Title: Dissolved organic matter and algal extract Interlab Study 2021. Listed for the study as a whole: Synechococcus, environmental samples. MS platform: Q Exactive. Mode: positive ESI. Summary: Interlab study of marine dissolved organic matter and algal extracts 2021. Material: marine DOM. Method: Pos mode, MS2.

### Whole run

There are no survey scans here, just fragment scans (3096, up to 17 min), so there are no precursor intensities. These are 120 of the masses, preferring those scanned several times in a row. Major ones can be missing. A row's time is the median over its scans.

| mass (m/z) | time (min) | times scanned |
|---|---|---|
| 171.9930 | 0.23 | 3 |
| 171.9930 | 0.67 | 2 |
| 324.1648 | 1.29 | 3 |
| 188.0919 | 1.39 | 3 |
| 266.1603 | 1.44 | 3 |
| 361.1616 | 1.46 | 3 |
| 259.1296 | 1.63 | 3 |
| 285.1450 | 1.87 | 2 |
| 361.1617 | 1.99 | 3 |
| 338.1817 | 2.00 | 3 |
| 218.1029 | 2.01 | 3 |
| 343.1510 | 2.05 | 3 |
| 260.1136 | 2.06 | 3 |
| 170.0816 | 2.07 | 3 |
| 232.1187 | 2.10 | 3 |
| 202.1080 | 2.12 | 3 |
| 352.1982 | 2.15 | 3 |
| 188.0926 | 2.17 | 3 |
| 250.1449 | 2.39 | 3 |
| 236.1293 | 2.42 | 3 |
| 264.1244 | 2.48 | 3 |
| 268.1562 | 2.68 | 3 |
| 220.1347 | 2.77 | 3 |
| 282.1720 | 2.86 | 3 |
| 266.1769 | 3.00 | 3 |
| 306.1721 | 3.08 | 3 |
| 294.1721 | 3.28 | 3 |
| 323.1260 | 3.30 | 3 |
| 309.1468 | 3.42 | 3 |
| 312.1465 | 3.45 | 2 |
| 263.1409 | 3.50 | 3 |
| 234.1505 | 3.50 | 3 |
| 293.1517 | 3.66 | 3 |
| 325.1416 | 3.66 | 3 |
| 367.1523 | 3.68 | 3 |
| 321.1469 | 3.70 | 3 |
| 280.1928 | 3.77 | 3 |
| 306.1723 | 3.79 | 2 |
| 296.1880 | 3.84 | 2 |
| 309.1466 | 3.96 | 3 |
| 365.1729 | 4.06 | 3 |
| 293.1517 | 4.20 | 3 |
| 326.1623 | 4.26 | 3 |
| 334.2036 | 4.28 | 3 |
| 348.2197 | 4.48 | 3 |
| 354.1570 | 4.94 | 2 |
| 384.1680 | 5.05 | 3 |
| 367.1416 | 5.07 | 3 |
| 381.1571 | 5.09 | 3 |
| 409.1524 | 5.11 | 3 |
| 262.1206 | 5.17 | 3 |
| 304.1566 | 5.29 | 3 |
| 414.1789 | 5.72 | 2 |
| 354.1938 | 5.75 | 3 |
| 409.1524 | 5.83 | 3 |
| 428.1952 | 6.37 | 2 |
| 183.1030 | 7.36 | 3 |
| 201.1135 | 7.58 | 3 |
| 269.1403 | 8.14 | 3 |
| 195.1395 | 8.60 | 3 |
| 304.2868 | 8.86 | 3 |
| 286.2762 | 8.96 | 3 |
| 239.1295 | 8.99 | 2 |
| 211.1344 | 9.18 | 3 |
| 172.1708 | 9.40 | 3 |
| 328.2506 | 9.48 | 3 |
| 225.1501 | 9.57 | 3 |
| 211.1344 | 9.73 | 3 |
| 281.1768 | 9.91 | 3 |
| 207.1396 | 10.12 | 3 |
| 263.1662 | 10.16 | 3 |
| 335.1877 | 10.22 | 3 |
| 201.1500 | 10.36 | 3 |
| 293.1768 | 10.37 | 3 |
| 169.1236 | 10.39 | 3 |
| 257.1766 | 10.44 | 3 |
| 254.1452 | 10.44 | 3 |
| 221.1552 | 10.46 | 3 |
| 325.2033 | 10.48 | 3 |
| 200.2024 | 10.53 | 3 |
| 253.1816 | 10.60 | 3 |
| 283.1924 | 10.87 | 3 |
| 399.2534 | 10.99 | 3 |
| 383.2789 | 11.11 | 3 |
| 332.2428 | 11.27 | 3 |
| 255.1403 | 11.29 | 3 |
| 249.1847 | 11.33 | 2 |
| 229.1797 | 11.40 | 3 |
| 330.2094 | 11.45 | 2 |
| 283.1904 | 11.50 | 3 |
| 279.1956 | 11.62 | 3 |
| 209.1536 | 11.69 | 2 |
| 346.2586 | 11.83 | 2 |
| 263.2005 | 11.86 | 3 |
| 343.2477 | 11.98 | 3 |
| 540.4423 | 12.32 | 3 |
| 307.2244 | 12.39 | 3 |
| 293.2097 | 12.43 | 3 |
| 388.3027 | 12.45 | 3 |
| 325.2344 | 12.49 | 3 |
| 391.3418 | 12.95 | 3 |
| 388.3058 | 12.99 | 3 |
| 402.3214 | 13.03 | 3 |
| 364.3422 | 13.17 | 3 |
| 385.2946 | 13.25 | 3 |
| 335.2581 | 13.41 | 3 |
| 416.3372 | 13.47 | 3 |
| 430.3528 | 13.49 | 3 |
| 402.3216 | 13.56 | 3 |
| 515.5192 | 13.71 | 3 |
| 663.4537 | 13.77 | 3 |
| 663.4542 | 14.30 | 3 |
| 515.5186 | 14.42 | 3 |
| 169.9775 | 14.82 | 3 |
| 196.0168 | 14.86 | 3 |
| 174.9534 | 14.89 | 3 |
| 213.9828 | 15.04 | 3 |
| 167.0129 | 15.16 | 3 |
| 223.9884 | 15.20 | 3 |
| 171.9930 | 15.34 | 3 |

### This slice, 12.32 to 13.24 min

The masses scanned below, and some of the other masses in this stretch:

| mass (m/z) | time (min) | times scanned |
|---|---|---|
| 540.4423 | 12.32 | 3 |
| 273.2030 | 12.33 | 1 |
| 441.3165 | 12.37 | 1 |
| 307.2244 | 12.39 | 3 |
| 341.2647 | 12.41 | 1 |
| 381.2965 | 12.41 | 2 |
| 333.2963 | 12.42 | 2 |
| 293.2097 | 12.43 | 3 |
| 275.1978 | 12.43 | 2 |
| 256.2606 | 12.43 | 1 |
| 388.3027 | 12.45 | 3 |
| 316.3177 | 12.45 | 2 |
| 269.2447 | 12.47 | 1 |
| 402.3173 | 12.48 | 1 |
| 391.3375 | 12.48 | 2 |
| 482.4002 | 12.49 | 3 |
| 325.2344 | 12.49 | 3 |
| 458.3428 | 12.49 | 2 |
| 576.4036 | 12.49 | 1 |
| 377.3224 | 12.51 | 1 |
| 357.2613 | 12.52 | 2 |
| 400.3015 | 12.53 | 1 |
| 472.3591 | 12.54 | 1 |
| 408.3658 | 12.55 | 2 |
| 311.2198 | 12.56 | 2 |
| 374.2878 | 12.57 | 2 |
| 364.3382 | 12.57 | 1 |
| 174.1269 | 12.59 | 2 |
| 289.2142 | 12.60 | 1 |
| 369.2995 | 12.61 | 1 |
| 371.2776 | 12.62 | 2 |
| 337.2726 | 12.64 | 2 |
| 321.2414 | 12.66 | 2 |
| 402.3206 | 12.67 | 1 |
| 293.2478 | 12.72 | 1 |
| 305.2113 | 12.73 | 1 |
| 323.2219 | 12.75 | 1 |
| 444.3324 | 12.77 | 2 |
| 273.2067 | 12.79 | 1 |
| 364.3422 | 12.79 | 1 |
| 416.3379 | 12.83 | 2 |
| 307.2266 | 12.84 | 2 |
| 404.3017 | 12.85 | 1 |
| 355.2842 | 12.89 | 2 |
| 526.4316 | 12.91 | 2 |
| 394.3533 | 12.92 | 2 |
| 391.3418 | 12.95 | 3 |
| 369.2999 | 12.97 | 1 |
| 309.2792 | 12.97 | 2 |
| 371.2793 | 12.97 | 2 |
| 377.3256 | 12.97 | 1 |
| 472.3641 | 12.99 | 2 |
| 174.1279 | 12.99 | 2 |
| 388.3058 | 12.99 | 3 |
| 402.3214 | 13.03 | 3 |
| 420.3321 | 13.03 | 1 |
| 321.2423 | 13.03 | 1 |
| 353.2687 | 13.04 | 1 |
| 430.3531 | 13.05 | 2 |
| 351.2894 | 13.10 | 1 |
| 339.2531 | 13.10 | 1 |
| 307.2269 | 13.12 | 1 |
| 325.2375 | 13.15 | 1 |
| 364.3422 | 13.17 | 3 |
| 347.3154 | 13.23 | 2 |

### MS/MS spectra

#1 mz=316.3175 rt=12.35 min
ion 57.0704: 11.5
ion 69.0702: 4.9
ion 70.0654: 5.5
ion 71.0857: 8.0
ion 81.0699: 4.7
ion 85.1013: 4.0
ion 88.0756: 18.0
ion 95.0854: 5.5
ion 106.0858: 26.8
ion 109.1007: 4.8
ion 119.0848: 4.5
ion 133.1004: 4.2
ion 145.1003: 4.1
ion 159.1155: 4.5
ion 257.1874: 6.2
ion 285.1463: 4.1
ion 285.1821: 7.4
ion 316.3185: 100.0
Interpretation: Small ions: 71.0857 C5H11+, 70.0654 C4H8N+, 69.0702 C5H9+, 57.0704 C4H9+. Often a marker: 70.0654 (proline immonium); isomers are possible.

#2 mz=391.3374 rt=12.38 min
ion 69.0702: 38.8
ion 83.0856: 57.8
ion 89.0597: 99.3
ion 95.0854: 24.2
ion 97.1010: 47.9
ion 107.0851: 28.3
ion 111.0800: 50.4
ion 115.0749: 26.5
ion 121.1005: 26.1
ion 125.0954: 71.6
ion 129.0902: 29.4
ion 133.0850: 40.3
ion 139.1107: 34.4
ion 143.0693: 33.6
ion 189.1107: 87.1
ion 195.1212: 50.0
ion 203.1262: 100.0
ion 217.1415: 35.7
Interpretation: Small ions: 69.0702 C5H9+.

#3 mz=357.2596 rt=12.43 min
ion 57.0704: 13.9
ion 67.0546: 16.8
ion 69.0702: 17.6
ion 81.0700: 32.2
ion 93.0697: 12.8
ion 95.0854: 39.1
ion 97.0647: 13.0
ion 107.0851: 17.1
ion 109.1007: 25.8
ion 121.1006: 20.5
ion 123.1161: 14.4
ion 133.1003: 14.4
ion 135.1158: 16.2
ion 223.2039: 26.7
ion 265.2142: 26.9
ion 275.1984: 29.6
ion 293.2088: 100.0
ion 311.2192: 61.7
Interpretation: Losses from the precursor: C2H6O to 311.2192. Small ions: 81.0700 C6H9+, 69.0702 C5H9+, 67.0546 C5H7+, 57.0704 C4H9+.

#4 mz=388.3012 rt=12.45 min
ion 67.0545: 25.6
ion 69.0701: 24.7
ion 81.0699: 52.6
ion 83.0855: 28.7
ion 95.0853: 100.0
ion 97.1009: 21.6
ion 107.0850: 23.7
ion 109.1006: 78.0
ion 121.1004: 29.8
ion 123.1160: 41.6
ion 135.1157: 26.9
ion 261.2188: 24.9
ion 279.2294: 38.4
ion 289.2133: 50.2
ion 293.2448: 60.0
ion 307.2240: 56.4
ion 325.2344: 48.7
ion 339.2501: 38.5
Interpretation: Small ions: 69.0701 C5H9+, 67.0545 C5H7+.

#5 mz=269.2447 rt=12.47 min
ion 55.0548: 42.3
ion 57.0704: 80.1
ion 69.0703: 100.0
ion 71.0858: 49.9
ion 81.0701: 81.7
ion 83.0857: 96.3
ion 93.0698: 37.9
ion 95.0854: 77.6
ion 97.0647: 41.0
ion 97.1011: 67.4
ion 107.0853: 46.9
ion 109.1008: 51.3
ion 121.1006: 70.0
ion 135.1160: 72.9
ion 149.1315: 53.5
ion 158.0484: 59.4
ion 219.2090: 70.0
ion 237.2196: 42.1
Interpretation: Losses from the precursor: CH4O to 237.2196. Small ions: 69.0703 C5H9+, 57.0704 C4H9+, 55.0548 C4H7+.

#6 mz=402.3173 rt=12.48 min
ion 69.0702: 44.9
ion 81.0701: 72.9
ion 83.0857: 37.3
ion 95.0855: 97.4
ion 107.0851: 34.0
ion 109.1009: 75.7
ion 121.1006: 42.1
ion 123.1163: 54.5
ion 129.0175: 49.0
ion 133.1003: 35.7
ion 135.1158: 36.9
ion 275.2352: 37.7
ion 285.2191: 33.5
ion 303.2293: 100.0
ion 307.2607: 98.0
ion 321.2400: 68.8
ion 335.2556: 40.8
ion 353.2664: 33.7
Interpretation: Small ions: 83.0857 C6H11+, 81.0701 C6H9+, 69.0702 C5H9+.

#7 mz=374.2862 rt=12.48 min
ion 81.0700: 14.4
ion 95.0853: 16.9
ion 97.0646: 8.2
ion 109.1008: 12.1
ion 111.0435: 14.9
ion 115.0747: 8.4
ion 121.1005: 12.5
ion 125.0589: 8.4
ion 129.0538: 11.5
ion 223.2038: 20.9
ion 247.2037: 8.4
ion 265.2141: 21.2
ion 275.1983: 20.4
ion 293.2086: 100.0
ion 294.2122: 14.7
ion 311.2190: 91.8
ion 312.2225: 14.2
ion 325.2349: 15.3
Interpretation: Small ions: 81.0700 C6H9+.

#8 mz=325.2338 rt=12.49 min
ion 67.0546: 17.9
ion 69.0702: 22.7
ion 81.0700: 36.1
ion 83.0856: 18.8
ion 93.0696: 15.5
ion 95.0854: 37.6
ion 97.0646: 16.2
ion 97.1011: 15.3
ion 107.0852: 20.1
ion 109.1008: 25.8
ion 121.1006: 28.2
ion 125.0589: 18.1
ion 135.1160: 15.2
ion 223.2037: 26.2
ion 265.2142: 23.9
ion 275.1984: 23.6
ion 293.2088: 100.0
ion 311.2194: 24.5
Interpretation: Losses from the precursor: CH4O to 293.2088, C2H4O2 to 265.2142. Small ions: 81.0700 C6H9+, 69.0702 C5H9+, 67.0546 C5H7+.

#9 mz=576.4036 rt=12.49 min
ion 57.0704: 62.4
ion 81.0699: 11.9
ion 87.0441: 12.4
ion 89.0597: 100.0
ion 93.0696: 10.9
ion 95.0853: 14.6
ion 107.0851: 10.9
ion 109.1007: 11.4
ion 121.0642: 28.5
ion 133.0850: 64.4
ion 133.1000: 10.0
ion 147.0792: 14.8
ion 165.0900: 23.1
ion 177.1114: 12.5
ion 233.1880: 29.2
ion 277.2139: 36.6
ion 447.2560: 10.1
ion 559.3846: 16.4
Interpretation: Small ions: 57.0704 C4H9+.

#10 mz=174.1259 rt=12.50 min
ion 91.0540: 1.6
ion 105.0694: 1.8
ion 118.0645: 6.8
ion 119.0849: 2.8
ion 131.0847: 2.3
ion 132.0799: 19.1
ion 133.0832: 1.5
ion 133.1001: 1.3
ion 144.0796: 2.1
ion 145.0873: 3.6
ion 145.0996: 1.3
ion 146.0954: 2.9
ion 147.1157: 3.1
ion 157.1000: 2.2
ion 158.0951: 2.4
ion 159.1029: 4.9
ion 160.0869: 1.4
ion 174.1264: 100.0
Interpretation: Losses from the precursor: HCN to 147.1157, C2H4 to 146.0954, C3H6 to 132.0799, C4H8 to 118.0645.

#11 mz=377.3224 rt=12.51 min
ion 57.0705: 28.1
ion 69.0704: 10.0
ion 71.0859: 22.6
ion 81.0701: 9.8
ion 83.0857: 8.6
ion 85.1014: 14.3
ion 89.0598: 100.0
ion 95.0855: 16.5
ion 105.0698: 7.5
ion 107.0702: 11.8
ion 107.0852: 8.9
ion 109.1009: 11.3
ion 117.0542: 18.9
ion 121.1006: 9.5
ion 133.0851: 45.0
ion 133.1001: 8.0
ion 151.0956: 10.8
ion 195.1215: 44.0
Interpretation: Small ions: 85.1014 C6H13+, 83.0857 C6H11+, 81.0701 C6H9+, 71.0859 C5H11+, 69.0704 C5H9+, 57.0705 C4H9+.

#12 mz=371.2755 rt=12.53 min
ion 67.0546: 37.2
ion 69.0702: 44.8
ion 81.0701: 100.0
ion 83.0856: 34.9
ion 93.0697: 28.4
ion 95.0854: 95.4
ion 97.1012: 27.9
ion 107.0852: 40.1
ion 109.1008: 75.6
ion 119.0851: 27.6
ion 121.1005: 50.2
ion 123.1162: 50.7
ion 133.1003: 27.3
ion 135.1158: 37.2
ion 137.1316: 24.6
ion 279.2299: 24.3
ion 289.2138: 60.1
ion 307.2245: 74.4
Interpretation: Small ions: 81.0701 C6H9+, 69.0702 C5H9+, 67.0546 C5H7+.

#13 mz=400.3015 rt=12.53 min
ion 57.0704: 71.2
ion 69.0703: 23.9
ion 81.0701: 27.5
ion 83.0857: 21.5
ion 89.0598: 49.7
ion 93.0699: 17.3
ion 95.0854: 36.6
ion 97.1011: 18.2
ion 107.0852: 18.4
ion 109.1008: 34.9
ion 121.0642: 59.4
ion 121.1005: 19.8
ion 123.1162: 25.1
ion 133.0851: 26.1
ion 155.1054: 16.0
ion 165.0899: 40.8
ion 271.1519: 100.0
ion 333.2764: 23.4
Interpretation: Small ions: 83.0857 C6H11+, 81.0701 C6H9+, 69.0703 C5H9+, 57.0704 C4H9+.

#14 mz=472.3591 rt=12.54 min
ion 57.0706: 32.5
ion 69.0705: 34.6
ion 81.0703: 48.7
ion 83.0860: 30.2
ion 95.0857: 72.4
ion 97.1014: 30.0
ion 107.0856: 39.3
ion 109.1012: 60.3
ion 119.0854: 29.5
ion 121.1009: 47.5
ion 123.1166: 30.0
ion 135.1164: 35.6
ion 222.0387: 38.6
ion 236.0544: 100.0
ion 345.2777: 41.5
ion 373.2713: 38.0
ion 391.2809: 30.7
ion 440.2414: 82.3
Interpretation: Small ions: 97.1014 C7H13+, 83.0860 C6H11+, 81.0703 C6H9+, 69.0705 C5H9+, 57.0706 C4H9+.

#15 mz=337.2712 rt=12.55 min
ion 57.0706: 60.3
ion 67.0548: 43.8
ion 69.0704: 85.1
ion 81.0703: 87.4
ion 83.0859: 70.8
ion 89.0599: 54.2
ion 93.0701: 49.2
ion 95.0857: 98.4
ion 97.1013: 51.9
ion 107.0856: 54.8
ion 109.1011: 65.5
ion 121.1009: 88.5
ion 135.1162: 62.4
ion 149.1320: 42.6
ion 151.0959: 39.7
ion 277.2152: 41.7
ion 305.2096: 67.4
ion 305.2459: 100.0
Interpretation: Losses from the precursor: CH4O to 305.2459. Small ions: 93.0701 C7H9+, 89.0599 C4H9O2+, 83.0859 C6H11+, 81.0703 C6H9+, 69.0704 C5H9+, 67.0548 C5H7+, 57.0706 C4H9+. Often a marker: 89.0599 (polyethylene glycol unit); isomers are possible.

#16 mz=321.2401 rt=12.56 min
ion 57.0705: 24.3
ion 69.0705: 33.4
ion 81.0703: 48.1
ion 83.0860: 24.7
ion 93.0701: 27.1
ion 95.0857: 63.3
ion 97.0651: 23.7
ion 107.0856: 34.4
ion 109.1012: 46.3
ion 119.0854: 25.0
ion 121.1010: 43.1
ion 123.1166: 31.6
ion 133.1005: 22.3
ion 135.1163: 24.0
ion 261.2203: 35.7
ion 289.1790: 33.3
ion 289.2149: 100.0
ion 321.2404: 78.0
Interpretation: Losses from the precursor: CH4O to 289.2149, C2H4O2 to 261.2203. Small ions: 83.0860 C6H11+, 81.0703 C6H9+, 69.0705 C5H9+, 57.0705 C4H9+.

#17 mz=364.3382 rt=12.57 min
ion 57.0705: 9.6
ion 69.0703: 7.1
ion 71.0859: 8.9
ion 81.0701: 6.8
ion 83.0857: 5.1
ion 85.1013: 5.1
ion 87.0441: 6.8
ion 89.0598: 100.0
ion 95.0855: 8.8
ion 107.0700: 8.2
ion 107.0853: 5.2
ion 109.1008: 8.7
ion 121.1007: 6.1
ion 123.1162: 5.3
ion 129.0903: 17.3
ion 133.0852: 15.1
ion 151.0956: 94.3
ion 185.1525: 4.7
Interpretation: Small ions: 85.1013 C6H13+, 83.0857 C6H11+, 81.0701 C6H9+, 71.0859 C5H11+, 69.0703 C5H9+, 57.0705 C4H9+.

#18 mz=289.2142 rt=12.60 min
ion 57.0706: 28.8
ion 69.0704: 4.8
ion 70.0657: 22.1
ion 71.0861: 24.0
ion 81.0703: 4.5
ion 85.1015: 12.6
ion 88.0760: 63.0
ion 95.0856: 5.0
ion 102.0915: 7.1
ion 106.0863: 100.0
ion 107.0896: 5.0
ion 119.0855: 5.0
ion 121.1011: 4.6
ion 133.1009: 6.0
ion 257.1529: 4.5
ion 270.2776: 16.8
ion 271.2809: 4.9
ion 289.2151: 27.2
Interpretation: Small ions: 88.0760 C4H10NO+, 85.1015 C6H13+, 71.0861 C5H11+, 70.0657 C4H8N+, 57.0706 C4H9+. Often a marker: 70.0657 (proline immonium); isomers are possible.

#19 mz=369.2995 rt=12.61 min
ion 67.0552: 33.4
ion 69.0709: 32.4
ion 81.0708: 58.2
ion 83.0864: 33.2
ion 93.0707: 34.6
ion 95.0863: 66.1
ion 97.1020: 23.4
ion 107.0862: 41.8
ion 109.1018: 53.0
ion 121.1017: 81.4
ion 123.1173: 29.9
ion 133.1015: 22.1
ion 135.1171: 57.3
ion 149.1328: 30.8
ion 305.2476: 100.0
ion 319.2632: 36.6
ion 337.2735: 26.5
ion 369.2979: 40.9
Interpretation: Losses from the precursor: CH4O to 337.2735. Small ions: 109.1018 C8H13+, 107.0862 C8H11+, 97.1020 C7H13+, 95.0863 C7H11+, 93.0707 C7H9+, 83.0864 C6H11+, 81.0708 C6H9+, 69.0709 C5H9+, 67.0552 C5H7+. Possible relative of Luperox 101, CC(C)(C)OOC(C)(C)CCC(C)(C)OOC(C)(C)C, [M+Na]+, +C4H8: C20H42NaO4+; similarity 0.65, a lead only.

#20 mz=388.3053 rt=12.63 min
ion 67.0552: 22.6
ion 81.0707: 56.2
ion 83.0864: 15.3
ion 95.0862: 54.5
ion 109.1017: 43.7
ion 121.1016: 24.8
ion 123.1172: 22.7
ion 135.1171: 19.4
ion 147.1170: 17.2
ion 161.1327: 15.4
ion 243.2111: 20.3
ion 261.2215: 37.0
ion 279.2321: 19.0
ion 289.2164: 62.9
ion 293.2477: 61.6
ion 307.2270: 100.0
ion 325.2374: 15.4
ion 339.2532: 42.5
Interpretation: Small ions: 109.1017 C8H13+, 95.0862 C7H11+, 83.0864 C6H11+, 81.0707 C6H9+, 67.0552 C5H7+.

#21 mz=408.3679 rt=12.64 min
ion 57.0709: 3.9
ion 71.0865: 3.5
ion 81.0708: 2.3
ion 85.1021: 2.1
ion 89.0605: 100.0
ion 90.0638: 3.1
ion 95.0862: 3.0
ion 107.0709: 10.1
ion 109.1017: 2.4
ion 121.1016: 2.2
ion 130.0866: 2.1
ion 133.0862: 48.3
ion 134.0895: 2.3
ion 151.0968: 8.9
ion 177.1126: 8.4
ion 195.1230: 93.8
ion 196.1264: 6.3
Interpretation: Small ions: 107.0709 C4H11O3+, 89.0605 C4H9O2+. Often a marker: 89.0605 (polyethylene glycol unit); isomers are possible.

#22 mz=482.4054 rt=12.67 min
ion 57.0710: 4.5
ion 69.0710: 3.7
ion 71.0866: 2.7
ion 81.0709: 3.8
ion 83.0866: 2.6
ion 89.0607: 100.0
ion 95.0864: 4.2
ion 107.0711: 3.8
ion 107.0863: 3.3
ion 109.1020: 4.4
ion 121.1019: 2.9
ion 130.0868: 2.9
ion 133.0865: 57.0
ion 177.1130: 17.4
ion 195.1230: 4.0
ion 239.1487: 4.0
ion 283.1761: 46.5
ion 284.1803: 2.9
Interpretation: Likely formula C25H52O7 ([M+NH4]+, ion C25H56NO7+).
Chance of each structure for C25H52O7 [M+NH4]+:
- CCCCCCCCCCCCCOCCOCCOCCOCCOCCOCCO, p=0.13
- CCCCCCCCCCCC(C)OCCOCCOCCOCCOCCOCCO (in silico), p=0.07
- none of these, p=0.80
Peak assignments:
- 109.1020 = C8H13+
- 95.0864 = C7H11+
- 57.0710 = C4H9+

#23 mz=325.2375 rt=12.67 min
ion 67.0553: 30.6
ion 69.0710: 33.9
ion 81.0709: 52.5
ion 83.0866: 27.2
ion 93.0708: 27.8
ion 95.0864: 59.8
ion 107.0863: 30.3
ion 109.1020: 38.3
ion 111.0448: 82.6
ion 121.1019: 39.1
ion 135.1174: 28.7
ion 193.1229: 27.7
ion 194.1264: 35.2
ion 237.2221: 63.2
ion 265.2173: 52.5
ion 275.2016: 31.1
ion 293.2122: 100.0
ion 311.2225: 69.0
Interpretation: Likely formula C19H32O4 ([M+H]+, ion C19H33O4+).
Peak assignments:
- 135.1174 = C10H15+
- 111.0448 = C6H7O2+
- 109.1020 = C8H13+
- 107.0863 = C8H11+
- 95.0864 = C7H11+
- 93.0708 = C7H9+
- 83.0866 = C6H11+
- 81.0709 = C6H9+
- 69.0710 = C5H9+
- 67.0553 = C5H7+

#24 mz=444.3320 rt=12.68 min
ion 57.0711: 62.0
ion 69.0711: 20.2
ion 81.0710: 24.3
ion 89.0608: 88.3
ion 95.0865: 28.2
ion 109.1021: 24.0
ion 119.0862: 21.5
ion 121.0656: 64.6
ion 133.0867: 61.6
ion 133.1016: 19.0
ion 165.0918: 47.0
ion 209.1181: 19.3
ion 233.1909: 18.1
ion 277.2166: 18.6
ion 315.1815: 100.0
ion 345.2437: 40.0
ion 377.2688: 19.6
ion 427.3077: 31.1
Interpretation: Composition C24H46NO6+; not identified further.
Peak assignments:
- 121.0656 = C8H9O+
- 119.0862 = C9H11+
- 109.1021 = C8H13+
- 95.0865 = C7H11+
- 81.0710 = C6H9+
- 69.0711 = C5H9+
- 57.0711 = C4H9+

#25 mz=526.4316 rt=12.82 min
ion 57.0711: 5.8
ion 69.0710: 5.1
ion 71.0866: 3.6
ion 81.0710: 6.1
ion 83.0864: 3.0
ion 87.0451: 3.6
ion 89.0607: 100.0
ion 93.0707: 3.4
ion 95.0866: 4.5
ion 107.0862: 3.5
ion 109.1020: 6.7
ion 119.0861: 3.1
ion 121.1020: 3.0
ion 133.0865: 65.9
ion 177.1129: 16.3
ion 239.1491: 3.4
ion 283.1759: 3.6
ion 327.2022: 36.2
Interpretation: Likely formula C27H56O8 ([M+NH4]+, ion C27H60NO8+).
Chance of each structure for C27H56O8 [M+NH4]+:
- CCCCCCCCCCCCCOCCOCCOCCOCCOCCOCCOCCO, p=0.19
- CCCCCCCCCCCC(C)OCCOCCOCCOCCOCCOCCOCCO (in silico), p=0.10
- none of these, p=0.71
Peak assignments:
- 109.1020 = C8H13+
- 95.0866 = C7H11+
- 81.0710 = C6H9+
- 69.0710 = C5H9+
- 57.0711 = C4H9+

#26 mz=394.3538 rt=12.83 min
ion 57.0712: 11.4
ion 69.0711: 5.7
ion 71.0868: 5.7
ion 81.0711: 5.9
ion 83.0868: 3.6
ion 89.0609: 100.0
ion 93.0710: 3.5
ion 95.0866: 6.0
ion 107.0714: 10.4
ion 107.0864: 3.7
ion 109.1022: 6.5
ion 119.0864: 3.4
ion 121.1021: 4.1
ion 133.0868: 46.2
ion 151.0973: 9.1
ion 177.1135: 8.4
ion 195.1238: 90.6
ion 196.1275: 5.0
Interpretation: Likely formula C21H44O5 ([M+NH4]+, ion C21H48NO5+).
Peak assignments:
- 151.0973 = C6H15O4+
- 109.1022 = C8H13+
- 107.0714 = C4H11O3+
- 95.0866 = C7H11+
- 81.0711 = C6H9+
- 71.0868 = C5H11+
- 69.0711 = C5H9+
- 57.0712 = C4H9+

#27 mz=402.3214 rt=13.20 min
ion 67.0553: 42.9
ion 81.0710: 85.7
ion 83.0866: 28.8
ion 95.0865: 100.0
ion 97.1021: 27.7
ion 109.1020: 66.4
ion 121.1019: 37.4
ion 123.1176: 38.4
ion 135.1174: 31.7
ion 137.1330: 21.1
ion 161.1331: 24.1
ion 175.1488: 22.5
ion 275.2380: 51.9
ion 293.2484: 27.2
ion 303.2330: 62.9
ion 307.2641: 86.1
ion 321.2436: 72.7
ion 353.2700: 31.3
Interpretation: Likely formula C22H40O5 ([M+NH4]+, ion C22H44NO5+).
Peak assignments:
- 137.1330 = C10H17+
- 135.1174 = C10H15+
- 123.1176 = C9H15+
- 109.1020 = C8H13+
- 97.1021 = C7H13+
- 95.0865 = C7H11+
- 83.0866 = C6H11+
- 81.0710 = C6H9+
- 67.0553 = C5H7+

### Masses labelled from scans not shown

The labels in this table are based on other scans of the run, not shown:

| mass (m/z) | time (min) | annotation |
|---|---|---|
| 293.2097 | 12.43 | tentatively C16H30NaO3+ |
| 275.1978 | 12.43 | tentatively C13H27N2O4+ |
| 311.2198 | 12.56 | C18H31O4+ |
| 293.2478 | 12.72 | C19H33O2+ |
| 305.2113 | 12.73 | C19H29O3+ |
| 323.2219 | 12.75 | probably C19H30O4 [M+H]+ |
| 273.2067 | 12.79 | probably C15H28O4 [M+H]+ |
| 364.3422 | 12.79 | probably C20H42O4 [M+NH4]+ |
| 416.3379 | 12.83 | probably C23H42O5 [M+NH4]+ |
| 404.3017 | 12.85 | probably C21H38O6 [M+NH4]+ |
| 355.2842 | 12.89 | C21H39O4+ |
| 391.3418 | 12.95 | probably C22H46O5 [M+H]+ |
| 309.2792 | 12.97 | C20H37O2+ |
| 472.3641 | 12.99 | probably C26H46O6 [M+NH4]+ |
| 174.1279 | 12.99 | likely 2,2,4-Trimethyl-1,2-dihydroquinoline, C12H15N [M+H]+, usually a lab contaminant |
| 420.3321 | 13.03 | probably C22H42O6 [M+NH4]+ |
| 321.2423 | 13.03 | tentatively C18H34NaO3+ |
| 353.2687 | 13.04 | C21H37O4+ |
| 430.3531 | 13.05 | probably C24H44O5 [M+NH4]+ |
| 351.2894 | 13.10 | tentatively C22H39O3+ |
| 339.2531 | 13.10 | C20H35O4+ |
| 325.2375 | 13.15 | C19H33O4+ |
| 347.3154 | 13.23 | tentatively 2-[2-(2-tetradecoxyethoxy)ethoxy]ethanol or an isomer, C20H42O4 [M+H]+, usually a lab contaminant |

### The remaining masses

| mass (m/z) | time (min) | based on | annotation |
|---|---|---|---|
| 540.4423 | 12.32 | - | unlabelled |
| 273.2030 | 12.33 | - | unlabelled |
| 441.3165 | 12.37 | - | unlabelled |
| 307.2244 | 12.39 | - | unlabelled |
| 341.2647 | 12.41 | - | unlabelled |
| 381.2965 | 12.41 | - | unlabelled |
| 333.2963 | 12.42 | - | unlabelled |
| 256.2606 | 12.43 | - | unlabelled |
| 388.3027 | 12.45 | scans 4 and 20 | unlabelled |
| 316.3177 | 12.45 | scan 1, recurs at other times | unlabelled (perhaps background, or a peak's tail) |
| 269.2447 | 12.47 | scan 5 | unlabelled |
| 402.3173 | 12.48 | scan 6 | unlabelled |
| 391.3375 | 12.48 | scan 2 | unlabelled |
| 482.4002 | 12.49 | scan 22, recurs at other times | probably C25H52O7 [M+NH4]+ (perhaps background, or a peak's tail) |
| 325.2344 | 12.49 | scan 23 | probably C19H32O4 [M+H]+ |
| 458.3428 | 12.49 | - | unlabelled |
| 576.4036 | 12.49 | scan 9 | unlabelled |
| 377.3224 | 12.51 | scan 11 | unlabelled |
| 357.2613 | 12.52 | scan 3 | unlabelled |
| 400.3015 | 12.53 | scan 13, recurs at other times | unlabelled (perhaps background, or a peak's tail) |
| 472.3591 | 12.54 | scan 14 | unlabelled |
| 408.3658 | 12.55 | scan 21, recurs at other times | unlabelled (perhaps background, or a peak's tail) |
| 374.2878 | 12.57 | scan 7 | unlabelled |
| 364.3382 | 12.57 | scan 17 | unlabelled |
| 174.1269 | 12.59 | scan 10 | unlabelled |
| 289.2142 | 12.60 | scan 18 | unlabelled |
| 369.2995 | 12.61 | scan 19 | unlabelled |
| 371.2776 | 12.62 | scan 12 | unlabelled |
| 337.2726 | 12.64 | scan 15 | unlabelled |
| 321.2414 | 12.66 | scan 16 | unlabelled |
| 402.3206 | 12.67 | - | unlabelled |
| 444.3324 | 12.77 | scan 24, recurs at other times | C24H46NO6+ (perhaps background, or a peak's tail) |
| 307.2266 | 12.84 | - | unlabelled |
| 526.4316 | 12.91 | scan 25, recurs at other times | probably C27H56O8 [M+NH4]+ (perhaps background, or a peak's tail) |
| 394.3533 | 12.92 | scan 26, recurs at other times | probably C21H44O5 [M+NH4]+ (perhaps background, or a peak's tail) |
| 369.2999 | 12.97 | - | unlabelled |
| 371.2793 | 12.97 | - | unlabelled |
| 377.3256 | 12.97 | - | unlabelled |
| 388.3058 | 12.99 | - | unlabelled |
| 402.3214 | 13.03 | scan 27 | probably C22H40O5 [M+NH4]+ |
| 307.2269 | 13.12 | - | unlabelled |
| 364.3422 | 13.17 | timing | probably [M+NH4]+ of the molecule that gives 347.3154 (tentatively 2-[2-(2-tetradecoxyethoxy)ethoxy]ethanol or an isomer), usually a lab contaminant |

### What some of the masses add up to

- At 13.23 min, 2 masses probably come from one molecule, tentatively 2-[2-(2-tetradecoxyethoxy)ethoxy]ethanol or an isomer (C20H42O4), usually a lab contaminant: 347.3154 [M+H]+ and 364.3422 [M+NH4]+.